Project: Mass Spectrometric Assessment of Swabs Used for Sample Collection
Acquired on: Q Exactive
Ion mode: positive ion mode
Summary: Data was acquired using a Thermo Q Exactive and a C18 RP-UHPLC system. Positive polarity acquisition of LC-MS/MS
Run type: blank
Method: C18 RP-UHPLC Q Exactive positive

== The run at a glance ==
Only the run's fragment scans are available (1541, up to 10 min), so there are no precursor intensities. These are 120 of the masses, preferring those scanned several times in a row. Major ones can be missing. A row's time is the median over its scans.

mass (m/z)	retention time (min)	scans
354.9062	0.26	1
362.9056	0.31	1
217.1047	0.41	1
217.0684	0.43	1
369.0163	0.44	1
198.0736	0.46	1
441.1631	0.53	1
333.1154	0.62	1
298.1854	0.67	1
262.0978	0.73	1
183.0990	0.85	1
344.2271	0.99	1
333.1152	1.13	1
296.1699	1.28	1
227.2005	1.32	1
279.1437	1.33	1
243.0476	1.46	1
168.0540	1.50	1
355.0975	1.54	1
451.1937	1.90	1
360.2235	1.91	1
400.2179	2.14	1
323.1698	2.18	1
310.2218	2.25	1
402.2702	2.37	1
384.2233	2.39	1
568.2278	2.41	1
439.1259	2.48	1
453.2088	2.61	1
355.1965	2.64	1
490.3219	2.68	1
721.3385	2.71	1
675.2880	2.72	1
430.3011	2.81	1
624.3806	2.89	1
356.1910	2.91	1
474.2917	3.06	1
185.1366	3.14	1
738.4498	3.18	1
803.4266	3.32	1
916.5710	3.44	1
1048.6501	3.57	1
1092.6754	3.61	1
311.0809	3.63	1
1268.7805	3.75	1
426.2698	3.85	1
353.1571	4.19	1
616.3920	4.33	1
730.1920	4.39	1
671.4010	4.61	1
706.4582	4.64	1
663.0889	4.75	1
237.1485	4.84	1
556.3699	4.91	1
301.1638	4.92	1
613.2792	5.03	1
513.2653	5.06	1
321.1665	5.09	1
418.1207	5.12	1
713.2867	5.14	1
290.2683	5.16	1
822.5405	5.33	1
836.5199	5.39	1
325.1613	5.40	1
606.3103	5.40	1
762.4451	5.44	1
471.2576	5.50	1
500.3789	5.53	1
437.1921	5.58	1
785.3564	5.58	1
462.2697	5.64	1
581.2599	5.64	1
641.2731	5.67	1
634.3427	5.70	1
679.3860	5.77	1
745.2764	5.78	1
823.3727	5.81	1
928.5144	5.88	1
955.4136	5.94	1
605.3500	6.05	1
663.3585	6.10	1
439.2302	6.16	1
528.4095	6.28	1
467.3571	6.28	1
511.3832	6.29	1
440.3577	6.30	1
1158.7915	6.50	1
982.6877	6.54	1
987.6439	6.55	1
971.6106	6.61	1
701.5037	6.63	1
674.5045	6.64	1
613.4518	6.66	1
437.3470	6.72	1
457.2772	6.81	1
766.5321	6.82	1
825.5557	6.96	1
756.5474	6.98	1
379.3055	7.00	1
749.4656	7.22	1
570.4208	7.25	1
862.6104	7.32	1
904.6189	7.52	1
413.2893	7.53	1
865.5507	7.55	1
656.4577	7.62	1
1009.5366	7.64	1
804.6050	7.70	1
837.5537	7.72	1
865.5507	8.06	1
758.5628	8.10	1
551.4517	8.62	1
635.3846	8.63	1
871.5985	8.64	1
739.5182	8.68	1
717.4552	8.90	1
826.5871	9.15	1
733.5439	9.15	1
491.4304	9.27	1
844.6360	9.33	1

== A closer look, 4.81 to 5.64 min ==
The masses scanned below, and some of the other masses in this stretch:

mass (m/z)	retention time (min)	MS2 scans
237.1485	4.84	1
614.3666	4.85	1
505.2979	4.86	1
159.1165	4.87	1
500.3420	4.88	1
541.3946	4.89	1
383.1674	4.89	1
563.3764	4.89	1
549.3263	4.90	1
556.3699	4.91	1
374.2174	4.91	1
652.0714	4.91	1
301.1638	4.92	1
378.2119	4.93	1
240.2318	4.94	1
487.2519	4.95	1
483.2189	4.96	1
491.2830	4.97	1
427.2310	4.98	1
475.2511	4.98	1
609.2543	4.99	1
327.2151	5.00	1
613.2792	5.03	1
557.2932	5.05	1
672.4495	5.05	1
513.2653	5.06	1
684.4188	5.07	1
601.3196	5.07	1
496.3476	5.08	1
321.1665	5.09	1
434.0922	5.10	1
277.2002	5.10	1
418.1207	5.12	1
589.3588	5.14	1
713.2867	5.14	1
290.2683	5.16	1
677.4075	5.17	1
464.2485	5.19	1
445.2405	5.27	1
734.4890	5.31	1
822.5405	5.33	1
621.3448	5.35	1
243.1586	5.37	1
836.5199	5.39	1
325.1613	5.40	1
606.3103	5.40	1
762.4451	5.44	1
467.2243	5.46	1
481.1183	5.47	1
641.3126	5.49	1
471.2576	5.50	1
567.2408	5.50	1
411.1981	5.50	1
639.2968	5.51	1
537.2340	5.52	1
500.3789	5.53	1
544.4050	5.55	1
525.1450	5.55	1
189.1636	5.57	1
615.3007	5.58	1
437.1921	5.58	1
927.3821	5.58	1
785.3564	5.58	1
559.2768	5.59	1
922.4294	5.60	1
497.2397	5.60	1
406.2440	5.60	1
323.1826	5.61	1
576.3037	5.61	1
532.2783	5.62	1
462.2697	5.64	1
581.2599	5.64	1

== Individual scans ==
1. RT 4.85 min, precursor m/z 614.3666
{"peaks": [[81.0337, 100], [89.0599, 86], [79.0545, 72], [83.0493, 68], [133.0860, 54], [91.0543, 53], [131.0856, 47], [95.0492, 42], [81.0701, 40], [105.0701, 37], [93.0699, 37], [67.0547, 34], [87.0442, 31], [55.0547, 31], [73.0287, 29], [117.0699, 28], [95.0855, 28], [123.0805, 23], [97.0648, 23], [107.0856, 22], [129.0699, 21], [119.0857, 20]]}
By mass alone: 129.0699 C10H9+, 123.0805 C8H11O+, 119.0857 C9H11+, 117.0699 C9H9+, 107.0856 C8H11+, 105.0701 C8H9+, 97.0648 C6H9O+, 95.0855 C7H11+, 95.0492 C6H7O+, 93.0699 C7H9+, 91.0543 C7H7+, 89.0599 C4H9O2+, 87.0442 C4H7O2+, 83.0493 C5H7O+, 81.0701 C6H9+, 81.0337 C5H5O+, 79.0545 C6H7+, 73.0287 C3H5O2+, 67.0547 C5H7+, 55.0547 C4H7+. Possible markers: 91.0543 (benzyl or tropylium), 89.0599 (polyethylene glycol unit). Tentative formulas, best first: C28H57NO11P+, score 0.46; C33H53NNaO8+, score 0.10. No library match.

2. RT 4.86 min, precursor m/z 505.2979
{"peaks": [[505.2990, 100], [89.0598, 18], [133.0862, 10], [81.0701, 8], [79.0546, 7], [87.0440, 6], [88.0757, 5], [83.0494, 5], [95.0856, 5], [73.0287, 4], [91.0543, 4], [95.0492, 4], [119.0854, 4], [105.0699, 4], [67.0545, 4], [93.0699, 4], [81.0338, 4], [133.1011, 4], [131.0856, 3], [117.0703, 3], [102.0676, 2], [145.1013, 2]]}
C23H46NaO10+; most likely C23H46O10 as [M+Na]+. No structure assigned. Another ion of the same compound would help confirm this. Confidence 0.92.
Peak formulas, by exact mass: m/z 67.0545 C5H7+; m/z 73.0287 C3H5O2+; m/z 79.0546 C6H7+; m/z 81.0338 C5H5O+; m/z 81.0701 C6H9+; m/z 83.0494 C5H7O+; m/z 87.0440 C4H7O2+; m/z 89.0598 C4H9O2+; m/z 91.0543 C7H7+; m/z 93.0699 C7H9+; m/z 95.0492 C6H7O+; m/z 95.0856 C7H11+; m/z 105.0699 C8H9+; m/z 117.0703 C9H9+; m/z 119.0854 C9H11+; m/z 145.1013 C11H13+; m/z 505.2990 C23H46NaO10+ (precursor)

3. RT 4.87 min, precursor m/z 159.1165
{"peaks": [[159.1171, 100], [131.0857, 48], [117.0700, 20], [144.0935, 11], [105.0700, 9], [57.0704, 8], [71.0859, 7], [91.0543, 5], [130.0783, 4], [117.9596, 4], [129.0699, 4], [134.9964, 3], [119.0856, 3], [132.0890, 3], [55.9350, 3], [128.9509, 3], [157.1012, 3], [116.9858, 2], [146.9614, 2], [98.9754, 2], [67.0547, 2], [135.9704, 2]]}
Composition C12H15+; not identified further. Confidence 1.00.
Peak formulas, by exact mass: m/z 57.0704 C4H9+ (loss of C8H6); m/z 71.0859 C5H11+ (loss of C7H4); m/z 91.0543 C7H7+ (loss of C5H8); m/z 105.0700 C8H9+ (loss of C4H6); m/z 117.0700 C9H9+ (loss of C3H6); m/z 119.0856 C9H11+ (loss of C3H4); m/z 129.0699 C10H9+ (loss of C2H6); m/z 144.0935 C11H12+•; m/z 159.1171 C12H15+ (precursor)

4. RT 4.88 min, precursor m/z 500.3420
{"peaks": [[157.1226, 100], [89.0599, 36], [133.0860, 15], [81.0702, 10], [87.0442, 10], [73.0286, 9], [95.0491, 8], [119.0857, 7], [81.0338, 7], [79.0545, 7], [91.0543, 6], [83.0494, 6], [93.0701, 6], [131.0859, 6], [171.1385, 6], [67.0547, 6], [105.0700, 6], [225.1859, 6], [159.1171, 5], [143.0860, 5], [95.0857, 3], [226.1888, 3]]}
Appears at about the same time as scan 2, and the two masses fit one molecule, C23H46O10, as [M+Na]+ there and [M+NH4]+ here. That would make the ion C23H50NO10+.
Peak formulas, by exact mass: m/z 67.0547 C5H7+; m/z 73.0286 C3H5O2+; m/z 79.0545 C6H7+; m/z 81.0338 C5H5O+; m/z 81.0702 C6H9+; m/z 83.0494 C5H7O+; m/z 87.0442 C4H7O2+; m/z 89.0599 C4H9O2+; m/z 91.0543 C7H7+; m/z 93.0701 C7H9+; m/z 95.0491 C6H7O+; m/z 105.0700 C8H9+; m/z 119.0857 C9H11+; m/z 143.0860 C11H11+; m/z 157.1226 C9H17O2+; m/z 159.1171 C12H15+; m/z 171.1385 C10H19O2+; m/z 225.1859 C14H25O2+
Candidates for C23H46O10 [M+NH4]+, with the chance of each: CCCCCCC(=O)OCCOCCOCCOCCOCCOCCOCCOCCO, p=43%; not listed, p=57%

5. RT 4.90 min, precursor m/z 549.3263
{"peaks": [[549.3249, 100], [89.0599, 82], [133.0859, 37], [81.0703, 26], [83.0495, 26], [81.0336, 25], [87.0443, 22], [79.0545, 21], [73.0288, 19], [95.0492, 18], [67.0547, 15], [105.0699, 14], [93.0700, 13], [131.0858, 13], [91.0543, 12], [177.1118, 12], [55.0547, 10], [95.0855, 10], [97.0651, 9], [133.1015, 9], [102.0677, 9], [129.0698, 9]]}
C25H50NaO11+; most likely C25H50O11 as [M+Na]+. No structure assigned. Another ion of the same compound would help confirm this. Confidence 0.91.
Peak formulas, by exact mass: m/z 55.0547 C4H7+; m/z 67.0547 C5H7+; m/z 73.0288 C3H5O2+; m/z 79.0545 C6H7+; m/z 81.0336 C5H5O+; m/z 81.0703 C6H9+; m/z 83.0495 C5H7O+; m/z 87.0443 C4H7O2+; m/z 89.0599 C4H9O2+; m/z 91.0543 C7H7+; m/z 93.0700 C7H9+; m/z 95.0492 C6H7O+; m/z 95.0855 C7H11+; m/z 97.0651 C6H9O+; m/z 105.0699 C8H9+; m/z 129.0698 C10H9+; m/z 549.3249 C25H50NaO11+ (precursor)

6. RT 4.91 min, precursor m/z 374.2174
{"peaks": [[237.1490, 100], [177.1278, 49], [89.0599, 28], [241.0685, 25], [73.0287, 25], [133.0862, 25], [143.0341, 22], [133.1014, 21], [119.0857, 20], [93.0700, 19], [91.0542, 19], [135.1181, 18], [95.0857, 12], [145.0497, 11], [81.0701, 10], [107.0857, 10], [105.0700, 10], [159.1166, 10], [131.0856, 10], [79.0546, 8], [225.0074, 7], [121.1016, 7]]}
C18H32NO7+; most likely C18H28O7 as [M+NH4]+. No structure assigned. Confidence 0.97.
Peak formulas, by exact mass: m/z 73.0287 C3H5O2+; m/z 79.0546 C6H7+; m/z 81.0701 C6H9+; m/z 89.0599 C4H9O2+; m/z 91.0542 C7H7+; m/z 93.0700 C7H9+; m/z 95.0857 C7H11+; m/z 105.0700 C8H9+; m/z 107.0857 C8H11+; m/z 119.0857 C9H11+; m/z 121.1016 C9H13+; m/z 143.0341 C6H7O4+; m/z 145.0497 C6H9O4+; m/z 159.1166 C12H15+; m/z 177.1278 C12H17O+ (loss of C6H15NO6); m/z 237.1490 C14H21O3+ (loss of C4H11NO4)

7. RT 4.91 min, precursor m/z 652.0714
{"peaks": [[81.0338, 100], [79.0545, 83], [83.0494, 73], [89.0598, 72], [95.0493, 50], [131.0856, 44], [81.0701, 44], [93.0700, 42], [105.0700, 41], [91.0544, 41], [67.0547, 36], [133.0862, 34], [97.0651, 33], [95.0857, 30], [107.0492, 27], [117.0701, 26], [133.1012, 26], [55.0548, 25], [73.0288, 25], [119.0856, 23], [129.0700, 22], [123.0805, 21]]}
By mass alone: 129.0700 C10H9+, 123.0805 C8H11O+, 119.0856 C9H11+, 117.0701 C9H9+, 107.0492 C7H7O+, 105.0700 C8H9+, 97.0651 C6H9O+, 95.0857 C7H11+, 95.0493 C6H7O+, 93.0700 C7H9+, 91.0544 C7H7+, 89.0598 C4H9O2+, 83.0494 C5H7O+, 81.0701 C6H9+, 81.0338 C5H5O+, 79.0545 C6H7+, 73.0288 C3H5O2+, 67.0547 C5H7+. Possible markers: 91.0544 (benzyl or tropylium), 89.0598 (polyethylene glycol unit). Formula: undetermined. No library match.

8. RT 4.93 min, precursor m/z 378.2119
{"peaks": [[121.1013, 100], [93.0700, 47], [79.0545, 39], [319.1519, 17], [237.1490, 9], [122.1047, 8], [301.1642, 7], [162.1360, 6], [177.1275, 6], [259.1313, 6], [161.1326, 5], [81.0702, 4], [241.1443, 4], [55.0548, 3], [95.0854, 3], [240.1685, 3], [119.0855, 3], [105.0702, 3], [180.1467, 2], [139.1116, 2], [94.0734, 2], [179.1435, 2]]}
C17H32NO8+; most likely C17H28O8 as [M+NH4]+. No structure assigned. Confidence 0.99.
Peak formulas, by exact mass: m/z 79.0545 C6H7+; m/z 81.0702 C6H9+; m/z 93.0700 C7H9+; m/z 121.1013 C9H13+; m/z 161.1326 C12H17+; m/z 177.1275 C12H17O+; m/z 237.1490 C14H21O3+; m/z 301.1642 C15H25O6+ (loss of C2H7NO2)
Candidates for C17H28O8 [M+NH4]+, with the chance of each: 4,6,8-triacetyloxynonan-2-yl acetate, CC(=O)OC(C)CC(CC(CC(C)OC(C)=O)OC(C)=O)OC(C)=O, p=21%; [5-acetyloxy-3,3-bis(2-acetyloxyethyl)pentyl] acetate, CC(=O)OCCC(CCOC(C)=O)(CCOC(C)=O)CCOC(C)=O, p=14%; [(2R,3R,4R,5S)-3,4,5-triacetyloxynonan-2-yl] acetate, CCCCC(OC(C)=O)C(OC(C)=O)C(OC(C)=O)C(C)OC(C)=O, p=6%; not listed, p=59%

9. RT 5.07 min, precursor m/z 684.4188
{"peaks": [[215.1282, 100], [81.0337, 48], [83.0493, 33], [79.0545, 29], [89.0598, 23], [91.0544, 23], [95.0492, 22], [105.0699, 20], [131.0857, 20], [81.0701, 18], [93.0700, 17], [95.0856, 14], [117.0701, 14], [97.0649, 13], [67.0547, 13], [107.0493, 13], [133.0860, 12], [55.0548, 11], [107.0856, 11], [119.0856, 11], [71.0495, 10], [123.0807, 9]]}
By mass alone: 123.0807 C8H11O+, 119.0856 C9H11+, 117.0701 C9H9+, 107.0856 C8H11+, 107.0493 C7H7O+, 105.0699 C8H9+, 97.0649 C6H9O+, 95.0856 C7H11+, 95.0492 C6H7O+, 93.0700 C7H9+, 91.0544 C7H7+, 89.0598 C4H9O2+, 83.0493 C5H7O+, 81.0701 C6H9+, 81.0337 C5H5O+, 79.0545 C6H7+, 71.0495 C4H7O+, 67.0547 C5H7+. Possible markers: 91.0544 (benzyl or tropylium), 89.0598 (polyethylene glycol unit). Formula: undetermined. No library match.

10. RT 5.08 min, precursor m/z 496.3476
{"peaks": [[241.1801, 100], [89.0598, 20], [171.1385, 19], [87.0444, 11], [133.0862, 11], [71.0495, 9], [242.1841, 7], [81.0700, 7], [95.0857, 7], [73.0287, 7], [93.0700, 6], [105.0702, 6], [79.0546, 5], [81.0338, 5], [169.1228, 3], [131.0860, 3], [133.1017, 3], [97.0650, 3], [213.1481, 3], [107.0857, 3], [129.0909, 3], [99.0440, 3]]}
C24H50NO9+; most likely C24H46O9 as [M+NH4]+. No structure assigned. Confidence 0.96.
Peak formulas, by exact mass: m/z 71.0495 C4H7O+; m/z 73.0287 C3H5O2+; m/z 79.0546 C6H7+; m/z 81.0338 C5H5O+; m/z 81.0700 C6H9+; m/z 87.0444 C4H7O2+; m/z 89.0598 C4H9O2+; m/z 93.0700 C7H9+; m/z 95.0857 C7H11+; m/z 105.0702 C8H9+; m/z 171.1385 C10H19O2+; m/z 241.1801 C14H25O3+

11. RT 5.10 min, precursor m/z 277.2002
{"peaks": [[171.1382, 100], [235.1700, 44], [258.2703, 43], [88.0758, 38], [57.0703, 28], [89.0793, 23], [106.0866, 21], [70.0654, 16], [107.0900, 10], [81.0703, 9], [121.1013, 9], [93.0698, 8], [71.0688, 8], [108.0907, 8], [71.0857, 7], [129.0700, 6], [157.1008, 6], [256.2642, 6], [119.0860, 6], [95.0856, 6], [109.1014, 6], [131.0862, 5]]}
By mass alone: 171.1382 C10H19O2+, 121.1013 C9H13+, 119.0860 C9H11+, 109.1014 C8H13+, 95.0856 C7H11+, 93.0698 C7H9+, 88.0758 C4H10NO+, 81.0703 C6H9+, 71.0857 C5H11+, 70.0654 C4H8N+, 57.0703 C4H9+. Possible markers: 70.0654 (proline immonium). Formula: undetermined. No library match.

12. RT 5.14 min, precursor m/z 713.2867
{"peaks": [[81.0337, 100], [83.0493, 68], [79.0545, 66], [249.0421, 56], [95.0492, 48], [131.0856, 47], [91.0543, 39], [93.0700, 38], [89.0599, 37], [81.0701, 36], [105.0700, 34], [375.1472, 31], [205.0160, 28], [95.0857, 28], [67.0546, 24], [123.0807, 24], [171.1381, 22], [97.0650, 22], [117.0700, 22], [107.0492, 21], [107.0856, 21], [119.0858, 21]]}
By mass alone: 171.1381 C10H19O2+, 123.0807 C8H11O+, 119.0858 C9H11+, 117.0700 C9H9+, 107.0856 C8H11+, 107.0492 C7H7O+, 105.0700 C8H9+, 97.0650 C6H9O+, 95.0857 C7H11+, 95.0492 C6H7O+, 93.0700 C7H9+, 91.0543 C7H7+, 89.0599 C4H9O2+, 83.0493 C5H7O+, 81.0701 C6H9+, 81.0337 C5H5O+, 79.0545 C6H7+, 67.0546 C5H7+. Possible markers: 91.0543 (benzyl or tropylium), 89.0599 (polyethylene glycol unit). Formula: undetermined. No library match.

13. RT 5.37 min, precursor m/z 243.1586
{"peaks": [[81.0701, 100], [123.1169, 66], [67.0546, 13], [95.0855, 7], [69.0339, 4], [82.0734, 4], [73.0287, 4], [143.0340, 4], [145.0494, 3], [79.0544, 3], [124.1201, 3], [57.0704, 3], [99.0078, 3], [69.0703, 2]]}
C13H23O4+; most likely C13H22O4 as [M+H]+. No structure assigned. Confidence 0.93.
Peak formulas, by exact mass: m/z 67.0546 C5H7+ (loss of C8H16O4); m/z 81.0701 C6H9+ (loss of C7H14O4); m/z 95.0855 C7H11+ (loss of C6H12O4); m/z 123.1169 C9H15+ (loss of C4H8O4)

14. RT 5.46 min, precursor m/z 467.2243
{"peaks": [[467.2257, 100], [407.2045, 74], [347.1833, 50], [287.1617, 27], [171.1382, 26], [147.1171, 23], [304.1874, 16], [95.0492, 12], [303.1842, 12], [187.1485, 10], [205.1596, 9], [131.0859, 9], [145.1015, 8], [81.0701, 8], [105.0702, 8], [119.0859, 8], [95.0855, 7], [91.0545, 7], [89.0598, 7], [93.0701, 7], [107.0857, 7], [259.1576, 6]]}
C22H36NaO9+; most likely C22H36O9 as [M+Na]+. No structure assigned. Confidence 0.88.
Peak formulas, by exact mass: m/z 81.0701 C6H9+; m/z 89.0598 C4H9O2+; m/z 91.0545 C7H7+; m/z 93.0701 C7H9+; m/z 95.0492 C6H7O+; m/z 95.0855 C7H11+; m/z 105.0702 C8H9+; m/z 107.0857 C8H11+; m/z 119.0859 C9H11+; m/z 145.1015 C11H13+; m/z 147.1171 C11H15+; m/z 171.1382 C10H19O2+; m/z 187.1485 C14H19+; m/z 205.1596 C14H21O+; m/z 287.1617 C16H24NaO3+ (loss of C6H12O6); m/z 347.1833 C18H28NaO5+ (loss of C4H8O4); m/z 407.2045 C20H32NaO7+ (loss of C2H4O2); m/z 467.2257 C22H36NaO9+ (precursor)

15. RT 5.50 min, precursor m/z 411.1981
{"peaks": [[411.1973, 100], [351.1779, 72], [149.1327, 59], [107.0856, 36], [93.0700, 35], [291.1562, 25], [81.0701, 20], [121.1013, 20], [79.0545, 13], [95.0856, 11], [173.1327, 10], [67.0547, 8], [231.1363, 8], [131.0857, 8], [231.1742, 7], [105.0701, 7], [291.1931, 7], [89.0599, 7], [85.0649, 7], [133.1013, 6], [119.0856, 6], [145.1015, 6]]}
C19H32NaO8+; most likely C19H32O8 as [M+Na]+. No structure assigned. Confidence 0.97.
Peak formulas, by exact mass: m/z 67.0547 C5H7+; m/z 79.0545 C6H7+; m/z 81.0701 C6H9+; m/z 85.0649 C5H9O+; m/z 89.0599 C4H9O2+; m/z 93.0700 C7H9+; m/z 95.0856 C7H11+; m/z 105.0701 C8H9+; m/z 107.0856 C8H11+; m/z 119.0856 C9H11+; m/z 121.1013 C9H13+; m/z 145.1015 C11H13+; m/z 149.1327 C11H17+; m/z 173.1327 C13H17+; m/z 231.1363 C13H20NaO2+ (loss of C6H12O6); m/z 231.1742 C16H23O+; m/z 291.1562 C15H24NaO4+ (loss of C4H8O4); m/z 291.1931 C16H28NaO3+ (loss of C3H4O5); m/z 351.1779 C17H28NaO6+ (loss of C2H4O2); m/z 411.1973 C19H32NaO8+ (precursor)

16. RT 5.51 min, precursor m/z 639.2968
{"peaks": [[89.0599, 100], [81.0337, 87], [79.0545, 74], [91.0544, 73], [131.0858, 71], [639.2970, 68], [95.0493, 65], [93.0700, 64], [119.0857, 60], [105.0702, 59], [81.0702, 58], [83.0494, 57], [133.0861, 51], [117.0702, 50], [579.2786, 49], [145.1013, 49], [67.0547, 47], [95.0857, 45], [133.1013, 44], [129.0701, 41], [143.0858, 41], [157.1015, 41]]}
Ion formula probably C30H48NaO13+. Another ion of the same compound would help confirm this. Confidence 0.60.
Peak formulas, by exact mass: m/z 67.0547 C5H7+; m/z 79.0545 C6H7+; m/z 81.0337 C5H5O+; m/z 81.0702 C6H9+; m/z 83.0494 C5H7O+; m/z 89.0599 C4H9O2+; m/z 91.0544 C7H7+; m/z 93.0700 C7H9+; m/z 95.0493 C6H7O+; m/z 95.0857 C7H11+; m/z 105.0702 C8H9+; m/z 117.0702 C9H9+; m/z 119.0857 C9H11+; m/z 129.0701 C10H9+; m/z 143.0858 C11H11+; m/z 145.1013 C11H13+; m/z 157.1015 C12H13+; m/z 579.2786 C28H44NaO11+ (loss of C2H4O2); m/z 639.2970 C30H48NaO13+ (precursor)

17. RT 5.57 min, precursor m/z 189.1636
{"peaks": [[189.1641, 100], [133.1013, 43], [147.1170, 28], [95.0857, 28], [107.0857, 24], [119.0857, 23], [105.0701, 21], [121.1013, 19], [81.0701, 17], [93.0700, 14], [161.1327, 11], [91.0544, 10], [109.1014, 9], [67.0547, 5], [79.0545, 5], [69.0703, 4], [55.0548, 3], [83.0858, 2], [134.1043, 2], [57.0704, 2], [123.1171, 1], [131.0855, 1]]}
Composition C14H21+; not identified further. Confidence 1.00.
Peak formulas, by exact mass: m/z 55.0548 C4H7+ (loss of C10H14); m/z 57.0704 C4H9+ (loss of C10H12); m/z 67.0547 C5H7+ (loss of C9H14); m/z 69.0703 C5H9+ (loss of C9H12); m/z 79.0545 C6H7+ (loss of C8H14); m/z 81.0701 C6H9+ (loss of C8H12); m/z 83.0858 C6H11+ (loss of C8H10); m/z 91.0544 C7H7+ (loss of C7H14); m/z 93.0700 C7H9+ (loss of C7H12); m/z 95.0857 C7H11+ (loss of C7H10); m/z 105.0701 C8H9+ (loss of C6H12); m/z 107.0857 C8H11+ (loss of C6H10); m/z 109.1014 C8H13+ (loss of C6H8); m/z 119.0857 C9H11+ (loss of C5H10); m/z 121.1013 C9H13+ (loss of C5H8); m/z 147.1170 C11H15+ (loss of C3H6); m/z 161.1327 C12H17+ (loss of C2H4); m/z 189.1641 C14H21+ (precursor)

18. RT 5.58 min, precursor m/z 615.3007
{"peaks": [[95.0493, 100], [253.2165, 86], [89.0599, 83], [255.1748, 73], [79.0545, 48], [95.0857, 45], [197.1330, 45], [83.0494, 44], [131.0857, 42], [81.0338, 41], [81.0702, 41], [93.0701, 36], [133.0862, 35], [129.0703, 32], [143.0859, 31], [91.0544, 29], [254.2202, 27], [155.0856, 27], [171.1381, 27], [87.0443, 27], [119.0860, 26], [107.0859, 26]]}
Ion formula probably C30H47O13+. Another ion of the same compound would help confirm this. Confidence 0.64.
Peak formulas, by exact mass: m/z 79.0545 C6H7+; m/z 81.0338 C5H5O+; m/z 81.0702 C6H9+; m/z 83.0494 C5H7O+; m/z 87.0443 C4H7O2+; m/z 89.0599 C4H9O2+; m/z 91.0544 C7H7+; m/z 93.0701 C7H9+; m/z 95.0493 C6H7O+; m/z 95.0857 C7H11+; m/z 107.0859 C8H11+; m/z 119.0860 C9H11+; m/z 129.0703 C10H9+; m/z 143.0859 C11H11+; m/z 155.0856 C12H11+; m/z 171.1381 C10H19O2+; m/z 197.1330 C15H17+; m/z 253.2165 C16H29O2+; m/z 255.1748 C18H23O+

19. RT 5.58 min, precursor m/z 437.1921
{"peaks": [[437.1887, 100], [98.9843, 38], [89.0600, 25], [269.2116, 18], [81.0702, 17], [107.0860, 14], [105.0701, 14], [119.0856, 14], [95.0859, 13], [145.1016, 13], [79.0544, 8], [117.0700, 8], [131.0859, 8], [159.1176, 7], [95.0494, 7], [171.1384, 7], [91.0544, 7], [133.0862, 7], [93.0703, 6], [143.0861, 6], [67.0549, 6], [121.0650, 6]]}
By mass alone: 171.1384 C10H19O2+, 145.1016 C11H13+, 143.0861 C11H11+, 121.0650 C8H9O+, 119.0856 C9H11+, 117.0700 C9H9+, 107.0860 C8H11+, 105.0701 C8H9+, 95.0859 C7H11+, 95.0494 C6H7O+, 93.0703 C7H9+, 91.0544 C7H7+, 89.0600 C4H9O2+, 81.0702 C6H9+, 79.0544 C6H7+. Possible markers: 91.0544 (benzyl or tropylium), 89.0600 (polyethylene glycol unit). Formula: undetermined. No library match.

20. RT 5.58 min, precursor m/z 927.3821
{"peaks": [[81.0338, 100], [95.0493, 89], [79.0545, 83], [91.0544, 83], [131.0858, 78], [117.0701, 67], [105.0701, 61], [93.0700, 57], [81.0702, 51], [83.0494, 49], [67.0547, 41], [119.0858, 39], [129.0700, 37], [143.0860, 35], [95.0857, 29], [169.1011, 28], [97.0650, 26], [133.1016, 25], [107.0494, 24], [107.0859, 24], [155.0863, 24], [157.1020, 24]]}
By mass alone: 169.1011 C13H13+, 143.0860 C11H11+, 129.0700 C10H9+, 119.0858 C9H11+, 117.0701 C9H9+, 107.0859 C8H11+, 107.0494 C7H7O+, 105.0701 C8H9+, 97.0650 C6H9O+, 95.0857 C7H11+, 95.0493 C6H7O+, 93.0700 C7H9+, 91.0544 C7H7+, 83.0494 C5H7O+, 81.0702 C6H9+, 81.0338 C5H5O+, 79.0545 C6H7+, 67.0547 C5H7+. Possible markers: 91.0544 (benzyl or tropylium). Formula: undetermined. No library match.

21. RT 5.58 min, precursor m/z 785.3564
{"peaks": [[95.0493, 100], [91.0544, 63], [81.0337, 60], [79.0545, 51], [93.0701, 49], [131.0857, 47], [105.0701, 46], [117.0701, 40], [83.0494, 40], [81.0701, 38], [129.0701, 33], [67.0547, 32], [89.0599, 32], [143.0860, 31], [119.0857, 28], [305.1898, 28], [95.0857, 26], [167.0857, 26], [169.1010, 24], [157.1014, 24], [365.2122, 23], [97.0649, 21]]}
By mass alone: 169.1010 C13H13+, 157.1014 C12H13+, 143.0860 C11H11+, 129.0701 C10H9+, 119.0857 C9H11+, 117.0701 C9H9+, 105.0701 C8H9+, 97.0649 C6H9O+, 95.0857 C7H11+, 95.0493 C6H7O+, 93.0701 C7H9+, 91.0544 C7H7+, 89.0599 C4H9O2+, 83.0494 C5H7O+, 81.0701 C6H9+, 81.0337 C5H5O+, 79.0545 C6H7+, 67.0547 C5H7+. Possible markers: 91.0544 (benzyl or tropylium), 89.0599 (polyethylene glycol unit). Formula: undetermined. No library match.

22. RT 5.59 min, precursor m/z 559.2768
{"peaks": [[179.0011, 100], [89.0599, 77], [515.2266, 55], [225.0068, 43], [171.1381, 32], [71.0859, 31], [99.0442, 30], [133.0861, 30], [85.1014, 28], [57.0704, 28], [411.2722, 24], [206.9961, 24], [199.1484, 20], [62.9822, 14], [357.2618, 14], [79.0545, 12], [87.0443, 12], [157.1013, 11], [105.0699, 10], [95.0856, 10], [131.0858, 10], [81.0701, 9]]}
Ion formula probably C24H47O12S+. Another ion of the same compound would help confirm this. Confidence 0.55.
Peak formulas, by exact mass: m/z 57.0704 C4H9+; m/z 71.0859 C5H11+; m/z 79.0545 C6H7+; m/z 81.0701 C6H9+; m/z 85.1014 C6H13+; m/z 87.0443 C4H7O2+; m/z 89.0599 C4H9O2+; m/z 95.0856 C7H11+; m/z 99.0442 C5H7O2+; m/z 105.0699 C8H9+; m/z 157.1013 C12H13+; m/z 171.1381 C10H19O2+; m/z 179.0011 C5H7O5S+; m/z 199.1484 C15H19+; m/z 206.9961 C6H7O6S+; m/z 225.0068 C6H9O7S+

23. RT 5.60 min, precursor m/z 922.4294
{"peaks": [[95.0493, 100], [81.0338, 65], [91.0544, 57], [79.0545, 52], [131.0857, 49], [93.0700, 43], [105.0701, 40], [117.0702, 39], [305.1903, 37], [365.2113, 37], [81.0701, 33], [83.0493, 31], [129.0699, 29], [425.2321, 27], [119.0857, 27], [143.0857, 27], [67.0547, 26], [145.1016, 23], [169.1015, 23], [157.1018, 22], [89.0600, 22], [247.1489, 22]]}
By mass alone: 169.1015 C13H13+, 157.1018 C12H13+, 145.1016 C11H13+, 143.0857 C11H11+, 129.0699 C10H9+, 119.0857 C9H11+, 117.0702 C9H9+, 105.0701 C8H9+, 95.0493 C6H7O+, 93.0700 C7H9+, 91.0544 C7H7+, 89.0600 C4H9O2+, 83.0493 C5H7O+, 81.0701 C6H9+, 81.0338 C5H5O+, 79.0545 C6H7+, 67.0547 C5H7+. Possible markers: 91.0544 (benzyl or tropylium), 89.0600 (polyethylene glycol unit). Formula: undetermined. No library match.

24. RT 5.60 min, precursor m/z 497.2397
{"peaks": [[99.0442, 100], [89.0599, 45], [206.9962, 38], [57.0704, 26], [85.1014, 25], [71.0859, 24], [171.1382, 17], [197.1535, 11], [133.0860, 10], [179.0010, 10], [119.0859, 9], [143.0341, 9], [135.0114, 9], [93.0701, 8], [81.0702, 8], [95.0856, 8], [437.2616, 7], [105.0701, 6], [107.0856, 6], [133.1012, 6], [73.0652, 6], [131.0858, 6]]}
By mass alone: 171.1382 C10H19O2+, 143.0341 C6H7O4+, 119.0859 C9H11+, 107.0856 C8H11+, 105.0701 C8H9+, 99.0442 C5H7O2+, 95.0856 C7H11+, 93.0701 C7H9+, 89.0599 C4H9O2+, 85.1014 C6H13+, 81.0702 C6H9+, 73.0652 C4H9O+, 71.0859 C5H11+. Possible markers: 89.0599 (polyethylene glycol unit). Formula: undetermined. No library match.

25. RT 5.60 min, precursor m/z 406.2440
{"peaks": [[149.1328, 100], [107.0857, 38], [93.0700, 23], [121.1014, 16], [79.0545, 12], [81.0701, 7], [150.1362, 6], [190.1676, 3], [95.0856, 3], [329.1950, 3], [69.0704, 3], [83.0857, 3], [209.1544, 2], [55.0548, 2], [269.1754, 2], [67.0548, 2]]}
C19H36NO8+; most likely C19H32O8 as [M+NH4]+. No structure assigned. Confidence 0.99.
Peak formulas, by exact mass: m/z 79.0545 C6H7+; m/z 81.0701 C6H9+; m/z 93.0700 C7H9+; m/z 107.0857 C8H11+; m/z 121.1014 C9H13+; m/z 149.1328 C11H17+

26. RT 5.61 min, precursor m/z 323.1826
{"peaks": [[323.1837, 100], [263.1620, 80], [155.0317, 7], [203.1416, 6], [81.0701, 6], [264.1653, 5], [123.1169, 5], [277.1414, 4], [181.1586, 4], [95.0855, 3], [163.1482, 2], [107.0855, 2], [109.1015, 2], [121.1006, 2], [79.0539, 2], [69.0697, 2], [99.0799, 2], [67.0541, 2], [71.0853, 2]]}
C16H28NaO5+; most likely C16H28O5 as [M+Na]+. No structure assigned. Confidence 0.75.
Peak formulas, by exact mass: m/z 81.0701 C6H9+; m/z 123.1169 C9H15+; m/z 155.0317 C5H8NaO4+ (loss of C11H20O); m/z 181.1586 C12H21O+ (loss of C4H7NaO4); m/z 203.1416 C12H20NaO+ (loss of C4H8O4); m/z 263.1620 C14H24NaO3+ (loss of C2H4O2); m/z 277.1414 C14H22NaO4+ (loss of C2H6O); m/z 323.1837 C16H28NaO5+ (precursor)

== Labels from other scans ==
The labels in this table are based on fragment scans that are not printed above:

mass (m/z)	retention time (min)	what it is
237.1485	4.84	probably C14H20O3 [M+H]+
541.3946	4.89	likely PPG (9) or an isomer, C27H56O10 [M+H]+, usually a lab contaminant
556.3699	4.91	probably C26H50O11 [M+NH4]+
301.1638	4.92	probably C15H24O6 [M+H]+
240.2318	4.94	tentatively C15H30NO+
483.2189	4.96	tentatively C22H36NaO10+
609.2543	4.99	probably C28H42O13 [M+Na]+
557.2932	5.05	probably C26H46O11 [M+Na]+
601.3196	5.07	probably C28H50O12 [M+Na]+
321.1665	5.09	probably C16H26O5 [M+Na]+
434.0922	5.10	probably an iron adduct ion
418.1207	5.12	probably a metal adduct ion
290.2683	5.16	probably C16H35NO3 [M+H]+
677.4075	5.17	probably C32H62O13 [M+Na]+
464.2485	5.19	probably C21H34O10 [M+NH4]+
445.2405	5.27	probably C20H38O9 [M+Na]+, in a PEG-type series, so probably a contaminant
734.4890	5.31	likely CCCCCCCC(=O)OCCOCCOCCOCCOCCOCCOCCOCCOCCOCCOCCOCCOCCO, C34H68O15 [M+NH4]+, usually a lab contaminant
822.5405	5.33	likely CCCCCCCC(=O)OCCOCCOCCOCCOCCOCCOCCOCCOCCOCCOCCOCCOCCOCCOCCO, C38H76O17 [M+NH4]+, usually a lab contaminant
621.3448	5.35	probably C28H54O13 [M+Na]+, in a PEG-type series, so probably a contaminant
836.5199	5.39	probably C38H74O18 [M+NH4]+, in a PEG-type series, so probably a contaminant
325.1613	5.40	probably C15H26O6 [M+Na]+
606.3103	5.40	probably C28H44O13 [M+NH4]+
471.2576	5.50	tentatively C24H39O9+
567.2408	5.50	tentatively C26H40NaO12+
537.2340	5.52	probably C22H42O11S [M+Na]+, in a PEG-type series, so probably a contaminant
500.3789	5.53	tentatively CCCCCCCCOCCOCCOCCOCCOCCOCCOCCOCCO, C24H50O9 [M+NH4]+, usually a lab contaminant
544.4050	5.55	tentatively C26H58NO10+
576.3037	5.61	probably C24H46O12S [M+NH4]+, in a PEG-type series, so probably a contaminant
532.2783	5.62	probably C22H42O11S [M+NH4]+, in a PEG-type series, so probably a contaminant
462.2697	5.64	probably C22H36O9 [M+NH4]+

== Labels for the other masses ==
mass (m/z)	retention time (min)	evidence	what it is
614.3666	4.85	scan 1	not assigned
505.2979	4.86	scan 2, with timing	probably [M+Na]+ of the molecule that gives 500.3420 (C23H46O10)
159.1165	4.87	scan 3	C12H15+
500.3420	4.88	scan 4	probably C23H46O10 [M+NH4]+
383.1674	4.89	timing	probably [M+Na]+ of the molecule that gives 378.2119 (C17H28O8)
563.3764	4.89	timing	probably [M+Na]+ of the molecule that gives 541.3946 (likely PPG (9) or an isomer), usually a lab contaminant
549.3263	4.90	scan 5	probably C25H50O11 [M+Na]+
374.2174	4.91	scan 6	probably C18H28O7 [M+NH4]+
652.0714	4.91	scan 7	not assigned
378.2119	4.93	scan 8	probably C17H28O8 [M+NH4]+
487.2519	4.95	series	probably an ethoxylated polymer, one of a series 44.026 Da apart in neutral mass
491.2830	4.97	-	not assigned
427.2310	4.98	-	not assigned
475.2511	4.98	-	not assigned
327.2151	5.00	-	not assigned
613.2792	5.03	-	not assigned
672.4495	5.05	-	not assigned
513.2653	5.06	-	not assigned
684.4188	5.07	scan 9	not assigned
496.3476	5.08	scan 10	probably C24H46O9 [M+NH4]+
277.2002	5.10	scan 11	not assigned
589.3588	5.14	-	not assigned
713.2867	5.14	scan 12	not assigned
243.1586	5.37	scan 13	probably C13H22O4 [M+H]+
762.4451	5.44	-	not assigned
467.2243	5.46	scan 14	probably C22H36O9 [M+Na]+
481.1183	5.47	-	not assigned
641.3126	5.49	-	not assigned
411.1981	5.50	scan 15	probably C19H32O8 [M+Na]+
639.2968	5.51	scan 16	tentatively C30H48NaO13+
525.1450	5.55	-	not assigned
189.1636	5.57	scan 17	C14H21+
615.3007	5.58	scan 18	tentatively C30H47O13+
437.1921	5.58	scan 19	not assigned
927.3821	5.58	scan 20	not assigned
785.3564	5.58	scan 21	not assigned
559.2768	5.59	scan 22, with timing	probably [M+H]+ of the molecule that gives 576.3037 (C24H46O12S), in a PEG-type series, so probably a contaminant
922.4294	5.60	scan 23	not assigned
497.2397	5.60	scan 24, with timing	probably [M+H-H2O]+ of the molecule that gives 532.2783 (C22H42O11S), in a PEG-type series, so probably a contaminant
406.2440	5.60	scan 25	probably C19H32O8 [M+NH4]+
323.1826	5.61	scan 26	probably C16H28O5 [M+Na]+
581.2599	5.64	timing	probably [M+Na]+ of the molecule that gives 576.3037 (C24H46O12S), in a PEG-type series, so probably a contaminant

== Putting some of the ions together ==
- At 4.88 min, 2 masses probably come from one molecule, C23H46O10: 500.3420 [M+NH4]+ and 505.2979 [M+Na]+.
- At 4.89 min, 2 masses probably come from one molecule, likely PPG (9) or an isomer (C27H56O10), usually a lab contaminant: 541.3946 [M+H]+ and 563.3764 [M+Na]+.
- At 4.93 min, 2 masses probably come from one molecule, C17H28O8: 378.2119 [M+NH4]+ and 383.1674 [M+Na]+.
- At 5.61 min, 3 masses probably come from one molecule, C24H46O12S, in a PEG-type series, so probably a contaminant: 576.3037 [M+NH4]+, 559.2768 [M+H]+ and 581.2599 [M+Na]+.
- At 5.62 min, 2 masses probably come from one molecule, C22H42O11S, in a PEG-type series, so probably a contaminant: 532.2783 [M+NH4]+ and 497.2397 [M+H-H2O]+.